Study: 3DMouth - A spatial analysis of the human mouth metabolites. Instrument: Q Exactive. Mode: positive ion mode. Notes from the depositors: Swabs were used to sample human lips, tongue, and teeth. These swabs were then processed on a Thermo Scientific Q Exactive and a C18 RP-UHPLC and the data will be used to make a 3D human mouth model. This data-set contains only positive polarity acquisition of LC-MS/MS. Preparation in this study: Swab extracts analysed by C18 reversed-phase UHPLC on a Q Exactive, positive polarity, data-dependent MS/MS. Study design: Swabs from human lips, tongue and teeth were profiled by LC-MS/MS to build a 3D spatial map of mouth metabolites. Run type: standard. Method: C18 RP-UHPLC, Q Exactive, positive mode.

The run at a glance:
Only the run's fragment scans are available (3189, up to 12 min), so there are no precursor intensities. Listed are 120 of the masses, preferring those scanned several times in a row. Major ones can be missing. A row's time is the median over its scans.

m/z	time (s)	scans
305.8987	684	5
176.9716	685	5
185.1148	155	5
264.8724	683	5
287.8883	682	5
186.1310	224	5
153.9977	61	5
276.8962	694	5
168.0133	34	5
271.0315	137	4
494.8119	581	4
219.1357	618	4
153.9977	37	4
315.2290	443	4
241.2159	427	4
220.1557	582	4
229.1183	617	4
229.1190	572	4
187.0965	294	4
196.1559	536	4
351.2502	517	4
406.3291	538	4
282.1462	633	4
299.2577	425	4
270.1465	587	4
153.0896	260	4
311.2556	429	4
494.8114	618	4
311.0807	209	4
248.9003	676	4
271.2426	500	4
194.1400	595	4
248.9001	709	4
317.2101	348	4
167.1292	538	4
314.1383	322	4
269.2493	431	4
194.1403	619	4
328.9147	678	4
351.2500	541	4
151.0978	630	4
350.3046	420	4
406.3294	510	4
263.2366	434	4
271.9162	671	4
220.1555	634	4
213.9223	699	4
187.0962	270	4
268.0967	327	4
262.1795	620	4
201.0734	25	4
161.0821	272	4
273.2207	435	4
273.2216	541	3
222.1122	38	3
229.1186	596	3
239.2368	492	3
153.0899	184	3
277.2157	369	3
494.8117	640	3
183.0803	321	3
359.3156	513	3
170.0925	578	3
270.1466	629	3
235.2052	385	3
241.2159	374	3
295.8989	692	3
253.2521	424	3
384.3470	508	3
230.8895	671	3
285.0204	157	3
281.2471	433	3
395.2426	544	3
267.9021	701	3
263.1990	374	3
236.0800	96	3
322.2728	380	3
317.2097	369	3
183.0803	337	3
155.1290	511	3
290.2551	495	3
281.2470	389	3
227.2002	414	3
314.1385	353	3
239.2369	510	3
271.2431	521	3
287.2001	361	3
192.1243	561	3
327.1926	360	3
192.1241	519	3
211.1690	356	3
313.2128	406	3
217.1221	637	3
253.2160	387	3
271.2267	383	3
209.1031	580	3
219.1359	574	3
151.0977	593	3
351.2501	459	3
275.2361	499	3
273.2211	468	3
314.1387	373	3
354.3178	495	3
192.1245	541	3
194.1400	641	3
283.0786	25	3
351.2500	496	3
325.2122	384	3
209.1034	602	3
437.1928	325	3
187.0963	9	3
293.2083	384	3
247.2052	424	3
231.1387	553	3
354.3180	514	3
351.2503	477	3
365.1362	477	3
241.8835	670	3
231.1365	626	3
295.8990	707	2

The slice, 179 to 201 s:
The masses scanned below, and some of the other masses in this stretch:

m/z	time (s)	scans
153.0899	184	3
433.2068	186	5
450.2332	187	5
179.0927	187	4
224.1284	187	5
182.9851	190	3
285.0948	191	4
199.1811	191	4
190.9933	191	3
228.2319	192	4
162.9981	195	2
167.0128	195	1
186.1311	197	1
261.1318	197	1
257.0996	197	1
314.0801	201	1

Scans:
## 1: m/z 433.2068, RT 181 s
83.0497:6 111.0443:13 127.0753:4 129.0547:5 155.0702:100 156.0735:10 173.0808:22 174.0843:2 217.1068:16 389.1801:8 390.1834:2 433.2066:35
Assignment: Tentatively 1,4,7,14,17,20-hexaoxacyclohexacosane-8,13,21,26-tetrone, O=C1CCCCC(=O)OCCOCCOC(=O)CCCCC(=O)OCCOCCO1 (C20H32O10, [M+H]+). Confidence 0.67. Class: Carboxylic acids and derivatives.
Structure candidates for C20H32O10 [M+H]+, most likely first: 1,4,7,14,17,20-hexaoxacyclohexacosane-8,13,21,26-tetrone, O=C1CCCCC(=O)OCCOCCOC(=O)CCCCC(=O)OCCOCCO1 67%; other 33%
Fragment ions: 83.0497 C5H7O+; 111.0443 C6H7O2+; 127.0753 C7H11O2+; 129.0547 C6H9O3+; 155.0702 C8H11O3+; 173.0808 C8H13O4+; 217.1068 C10H17O5+; 389.1801 C18H29O9+ loss of C2H4O; 433.2066 C20H33O10+ precursor

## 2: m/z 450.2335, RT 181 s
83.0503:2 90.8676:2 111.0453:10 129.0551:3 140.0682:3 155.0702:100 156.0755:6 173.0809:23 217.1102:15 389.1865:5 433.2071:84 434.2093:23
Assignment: [M+NH4]+ of C20H32O10, probably 1,4,7,14,17,20-hexaoxacyclohexacosane-8,13,21,26-tetrone, O=C1CCCCC(=O)OCCOCCOC(=O)CCCCC(=O)OCCOCCO1. Confidence 0.73. Class: Carboxylic acids and derivatives.
Structure candidates for C20H32O10 [M+NH4]+, most likely first: 1,4,7,14,17,20-hexaoxacyclohexacosane-8,13,21,26-tetrone, O=C1CCCCC(=O)OCCOCCOC(=O)CCCCC(=O)OCCOCCO1 73%; other 27%
Fragment ions: 111.0453 C6H7O2+; 155.0702 C8H11O3+; 173.0809 C8H13O4+; 217.1102 C13H15NO2+•; 433.2071 C20H33O10+ loss of NH3

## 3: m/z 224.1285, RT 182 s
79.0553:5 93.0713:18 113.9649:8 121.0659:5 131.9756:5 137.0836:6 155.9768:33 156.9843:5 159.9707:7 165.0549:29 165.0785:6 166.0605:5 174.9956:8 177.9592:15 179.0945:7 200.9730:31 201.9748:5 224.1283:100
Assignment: Ion formula C12H18NO3+; adduct and structure open. A better scan would help confirm this.

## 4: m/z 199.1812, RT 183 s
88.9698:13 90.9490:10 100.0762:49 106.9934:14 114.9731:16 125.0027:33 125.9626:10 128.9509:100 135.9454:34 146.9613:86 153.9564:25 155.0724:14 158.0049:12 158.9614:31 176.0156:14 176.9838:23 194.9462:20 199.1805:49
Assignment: Best ion formula, uncertain: C11H23N2O+. This spectrum alone may not be enough to confirm it. Some main peaks are unassigned, so the spectrum may be mixed.

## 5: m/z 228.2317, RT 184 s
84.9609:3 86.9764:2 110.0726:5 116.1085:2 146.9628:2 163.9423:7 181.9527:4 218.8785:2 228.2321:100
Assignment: Best ion formula, uncertain: C14H30NO+. A better scan would help confirm this.

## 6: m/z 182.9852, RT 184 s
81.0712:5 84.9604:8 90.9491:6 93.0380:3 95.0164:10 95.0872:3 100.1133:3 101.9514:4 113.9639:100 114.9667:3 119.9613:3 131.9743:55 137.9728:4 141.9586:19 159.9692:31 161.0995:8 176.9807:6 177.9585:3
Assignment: Likely inorganic or metal-containing ion. Confidence 0.80.

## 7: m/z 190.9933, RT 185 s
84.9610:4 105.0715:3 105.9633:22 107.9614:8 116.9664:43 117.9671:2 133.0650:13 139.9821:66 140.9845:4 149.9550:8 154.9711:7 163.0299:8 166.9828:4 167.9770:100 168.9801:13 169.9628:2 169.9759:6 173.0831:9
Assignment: Likely inorganic or metal-containing ion. Confidence 0.80.

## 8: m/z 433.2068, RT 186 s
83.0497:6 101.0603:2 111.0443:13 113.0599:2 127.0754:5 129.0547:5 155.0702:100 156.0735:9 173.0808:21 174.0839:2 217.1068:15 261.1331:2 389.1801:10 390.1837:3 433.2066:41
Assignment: Tentatively 1,4,7,14,17,20-hexaoxacyclohexacosane-8,13,21,26-tetrone, O=C1CCCCC(=O)OCCOCCOC(=O)CCCCC(=O)OCCOCCO1 (C20H32O10, [M+H]+). Confidence 0.67. Class: Carboxylic acids and derivatives.
Structure candidates for C20H32O10 [M+H]+, most likely first: 1,4,7,14,17,20-hexaoxacyclohexacosane-8,13,21,26-tetrone, O=C1CCCCC(=O)OCCOCCOC(=O)CCCCC(=O)OCCOCCO1 67%; other 33%
Fragment ions: 83.0497 C5H7O+; 111.0443 C6H7O2+; 127.0754 C7H11O2+; 129.0547 C6H9O3+; 155.0702 C8H11O3+; 173.0808 C8H13O4+; 217.1068 C10H17O5+; 389.1801 C18H29O9+ loss of C2H4O; 433.2066 C20H33O10+ precursor

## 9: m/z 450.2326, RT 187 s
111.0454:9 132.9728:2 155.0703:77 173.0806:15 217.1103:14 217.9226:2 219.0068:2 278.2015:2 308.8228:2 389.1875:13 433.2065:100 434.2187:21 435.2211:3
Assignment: [M+NH4]+ of C20H32O10, probably 1,4,7,14,17,20-hexaoxacyclohexacosane-8,13,21,26-tetrone, O=C1CCCCC(=O)OCCOCCOC(=O)CCCCC(=O)OCCOCCO1. Confidence 0.71. Class: Carboxylic acids and derivatives.
Structure candidates for C20H32O10 [M+NH4]+, most likely first: 1,4,7,14,17,20-hexaoxacyclohexacosane-8,13,21,26-tetrone, O=C1CCCCC(=O)OCCOCCOC(=O)CCCCC(=O)OCCOCCO1 71%; other 29%
Fragment ions: 111.0454 C6H7O2+; 155.0703 C8H11O3+; 173.0806 C8H13O4+; 217.1103 C13H15NO2+•; 433.2065 C20H33O10+ loss of NH3; 434.2187 C20H34O10+•

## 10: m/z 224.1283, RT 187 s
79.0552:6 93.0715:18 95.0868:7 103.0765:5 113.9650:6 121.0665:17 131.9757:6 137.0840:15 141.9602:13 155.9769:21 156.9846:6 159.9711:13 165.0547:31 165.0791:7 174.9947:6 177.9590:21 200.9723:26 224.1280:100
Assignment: Ion formula C12H18NO3+; adduct and structure open. A better scan would help confirm this.

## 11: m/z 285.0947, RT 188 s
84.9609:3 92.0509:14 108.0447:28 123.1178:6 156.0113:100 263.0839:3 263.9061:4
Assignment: No confident match or formula.

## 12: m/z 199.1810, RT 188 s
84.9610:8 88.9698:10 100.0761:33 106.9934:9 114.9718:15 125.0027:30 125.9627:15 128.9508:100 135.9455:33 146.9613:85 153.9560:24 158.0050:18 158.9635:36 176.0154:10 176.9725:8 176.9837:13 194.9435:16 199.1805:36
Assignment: Best ion formula, uncertain: C11H23N2O+. This spectrum alone may not be enough to confirm it. Some main peaks are unassigned, so the spectrum may be mixed.

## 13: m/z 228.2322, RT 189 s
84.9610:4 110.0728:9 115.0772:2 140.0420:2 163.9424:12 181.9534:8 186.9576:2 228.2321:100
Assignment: Best ion formula, uncertain: C14H30NO+. A better scan would help confirm this.

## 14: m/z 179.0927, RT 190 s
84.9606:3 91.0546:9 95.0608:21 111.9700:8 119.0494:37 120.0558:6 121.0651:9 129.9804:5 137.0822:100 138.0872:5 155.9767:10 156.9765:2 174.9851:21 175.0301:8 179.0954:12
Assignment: Best ion formula, uncertain: C8H11N4O+. Confidence 0.80.
Fragment ions: 95.0608 C5H7N2+ loss of C3H4N2O; 120.0558 C6H6N3+ loss of C2H5NO; 137.0822 C6H9N4+ loss of C2H2O; 179.0954 C8H11N4O+ precursor

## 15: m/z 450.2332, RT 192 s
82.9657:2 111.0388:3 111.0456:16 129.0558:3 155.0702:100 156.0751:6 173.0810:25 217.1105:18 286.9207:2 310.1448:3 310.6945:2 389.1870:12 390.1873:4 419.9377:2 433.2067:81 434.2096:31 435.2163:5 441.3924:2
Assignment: [M+NH4]+ of C20H32O10, probably 1,4,7,14,17,20-hexaoxacyclohexacosane-8,13,21,26-tetrone, O=C1CCCCC(=O)OCCOCCOC(=O)CCCCC(=O)OCCOCCO1. Confidence 0.73. Class: Carboxylic acids and derivatives.
Structure candidates for C20H32O10 [M+NH4]+, most likely first: 1,4,7,14,17,20-hexaoxacyclohexacosane-8,13,21,26-tetrone, O=C1CCCCC(=O)OCCOCCOC(=O)CCCCC(=O)OCCOCCO1 73%; other 27%
Fragment ions: 111.0456 C6H7O2+; 155.0702 C8H11O3+; 173.0810 C8H13O4+; 217.1105 C13H15NO2+•; 433.2067 C20H33O10+ loss of NH3

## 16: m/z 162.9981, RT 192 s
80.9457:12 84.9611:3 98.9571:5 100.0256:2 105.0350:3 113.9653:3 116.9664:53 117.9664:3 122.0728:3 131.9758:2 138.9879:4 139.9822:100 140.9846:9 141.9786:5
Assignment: Likely inorganic or metal-containing ion. Confidence 0.80.

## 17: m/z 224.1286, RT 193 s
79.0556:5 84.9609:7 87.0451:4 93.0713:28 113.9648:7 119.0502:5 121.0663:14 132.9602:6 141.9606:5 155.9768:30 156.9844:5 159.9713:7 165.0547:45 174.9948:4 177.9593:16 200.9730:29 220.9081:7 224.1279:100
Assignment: Best ion formula, uncertain: C12H18NO3+. A better scan would help confirm this.

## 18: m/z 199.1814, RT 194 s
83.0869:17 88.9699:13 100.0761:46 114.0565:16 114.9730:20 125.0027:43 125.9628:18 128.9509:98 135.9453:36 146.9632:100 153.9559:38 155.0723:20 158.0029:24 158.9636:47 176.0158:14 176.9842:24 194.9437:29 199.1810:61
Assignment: Best ion formula, uncertain: C11H23N2O+. This spectrum alone may not be enough to confirm it. Some main peaks are unassigned, so the spectrum may be mixed.

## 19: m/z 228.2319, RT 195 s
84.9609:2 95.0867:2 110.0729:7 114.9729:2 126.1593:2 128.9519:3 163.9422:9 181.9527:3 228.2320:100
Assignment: Ion formula C14H30NO+; adduct and structure open. A better scan would help confirm this.

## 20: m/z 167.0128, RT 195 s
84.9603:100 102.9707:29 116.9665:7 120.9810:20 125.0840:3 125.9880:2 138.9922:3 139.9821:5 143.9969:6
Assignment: Likely inorganic or metal-containing ion. Confidence 0.80.

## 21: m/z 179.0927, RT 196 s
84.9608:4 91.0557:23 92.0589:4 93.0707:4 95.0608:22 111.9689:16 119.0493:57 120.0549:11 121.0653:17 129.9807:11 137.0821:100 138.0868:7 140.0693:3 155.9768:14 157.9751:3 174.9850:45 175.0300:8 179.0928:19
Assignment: Best ion formula, uncertain: C8H11N4O+.

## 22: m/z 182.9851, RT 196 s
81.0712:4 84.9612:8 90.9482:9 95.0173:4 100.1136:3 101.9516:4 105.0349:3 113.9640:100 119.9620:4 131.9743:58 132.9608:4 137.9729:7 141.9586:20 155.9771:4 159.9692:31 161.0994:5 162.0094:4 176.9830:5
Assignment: Likely inorganic or metal-containing ion. Confidence 0.80.

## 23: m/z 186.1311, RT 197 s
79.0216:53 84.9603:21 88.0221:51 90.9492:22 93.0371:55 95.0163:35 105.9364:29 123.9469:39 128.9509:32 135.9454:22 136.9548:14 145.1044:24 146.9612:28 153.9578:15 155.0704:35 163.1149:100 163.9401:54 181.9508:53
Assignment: Best ion formula, uncertain: C10H20NS+. Some main peaks are unassigned, so the spectrum may be mixed.

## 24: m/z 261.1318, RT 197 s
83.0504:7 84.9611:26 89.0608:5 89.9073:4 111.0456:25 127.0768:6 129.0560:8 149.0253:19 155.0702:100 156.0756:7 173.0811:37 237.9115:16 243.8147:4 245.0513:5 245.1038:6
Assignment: Likely magnesium adduct ion: MgC12H19N3O2+. Confidence 0.65.

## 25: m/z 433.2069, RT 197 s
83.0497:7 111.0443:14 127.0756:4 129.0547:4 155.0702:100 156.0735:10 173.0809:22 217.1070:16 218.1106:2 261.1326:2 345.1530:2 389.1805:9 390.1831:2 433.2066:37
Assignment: Tentatively 1,4,7,14,17,20-hexaoxacyclohexacosane-8,13,21,26-tetrone, O=C1CCCCC(=O)OCCOCCOC(=O)CCCCC(=O)OCCOCCO1 (C20H32O10, [M+H]+). Confidence 0.67. Class: Carboxylic acids and derivatives.
Structure candidates for C20H32O10 [M+H]+, most likely first: 1,4,7,14,17,20-hexaoxacyclohexacosane-8,13,21,26-tetrone, O=C1CCCCC(=O)OCCOCCOC(=O)CCCCC(=O)OCCOCCO1 67%; other 33%
Fragment ions: 83.0497 C5H7O+; 111.0443 C6H7O2+; 129.0547 C6H9O3+; 155.0702 C8H11O3+; 173.0809 C8H13O4+; 217.1070 C10H17O5+; 389.1805 C18H29O9+ loss of C2H4O; 433.2066 C20H33O10+ precursor

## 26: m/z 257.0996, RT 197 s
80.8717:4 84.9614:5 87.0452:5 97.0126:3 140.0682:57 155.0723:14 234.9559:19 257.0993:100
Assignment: Best ion formula, uncertain: C10H18NaO6+. This ion alone may not settle the call.

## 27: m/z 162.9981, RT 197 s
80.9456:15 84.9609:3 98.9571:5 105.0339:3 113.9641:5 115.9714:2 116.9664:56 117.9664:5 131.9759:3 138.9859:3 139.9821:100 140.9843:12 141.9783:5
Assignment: Likely inorganic or metal-containing ion. Confidence 0.80.

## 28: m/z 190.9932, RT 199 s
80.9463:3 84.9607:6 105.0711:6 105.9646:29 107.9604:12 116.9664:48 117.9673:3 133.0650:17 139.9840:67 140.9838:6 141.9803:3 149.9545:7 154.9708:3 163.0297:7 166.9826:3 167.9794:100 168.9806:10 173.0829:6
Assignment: Likely inorganic or metal-containing ion. Confidence 0.80.

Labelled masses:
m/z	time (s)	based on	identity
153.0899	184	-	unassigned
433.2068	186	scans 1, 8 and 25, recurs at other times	tentatively 1,4,7,14,17,20-hexaoxacyclohexacosane-8,13,21,26-tetrone, C20H32O10 [M+H]+, usually a lab contaminant (perhaps background, or a peak's tail)
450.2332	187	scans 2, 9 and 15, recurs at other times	likely 1,4,7,14,17,20-hexaoxacyclohexacosane-8,13,21,26-tetrone, C20H32O10 [M+NH4]+, usually a lab contaminant (perhaps background, or a peak's tail)
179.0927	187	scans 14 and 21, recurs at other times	tentatively C8H11N4O+ (perhaps background, or a peak's tail)
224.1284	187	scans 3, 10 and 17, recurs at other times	probably C12H18NO3+ (perhaps background, or a peak's tail)
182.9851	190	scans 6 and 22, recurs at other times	probably an inorganic or metal-containing ion (perhaps background, or a peak's tail)
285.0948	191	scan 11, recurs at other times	unassigned (perhaps background, or a peak's tail)
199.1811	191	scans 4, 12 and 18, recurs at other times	tentatively C11H23N2O+ (the spectrum may be mixed) (perhaps background, or a peak's tail)
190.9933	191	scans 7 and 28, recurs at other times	probably an inorganic or metal-containing ion (perhaps background, or a peak's tail)
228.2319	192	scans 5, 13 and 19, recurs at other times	tentatively C14H30NO+ (perhaps background, or a peak's tail)
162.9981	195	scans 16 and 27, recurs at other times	probably an inorganic or metal-containing ion (perhaps background, or a peak's tail)
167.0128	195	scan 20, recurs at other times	probably an inorganic or metal-containing ion (perhaps background, or a peak's tail)
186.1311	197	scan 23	tentatively C10H20NS+ (the spectrum may be mixed)
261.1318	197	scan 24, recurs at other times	probably a magnesium adduct ion (perhaps background, or a peak's tail)
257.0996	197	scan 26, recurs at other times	tentatively C10H18NaO6+ (perhaps background, or a peak's tail)
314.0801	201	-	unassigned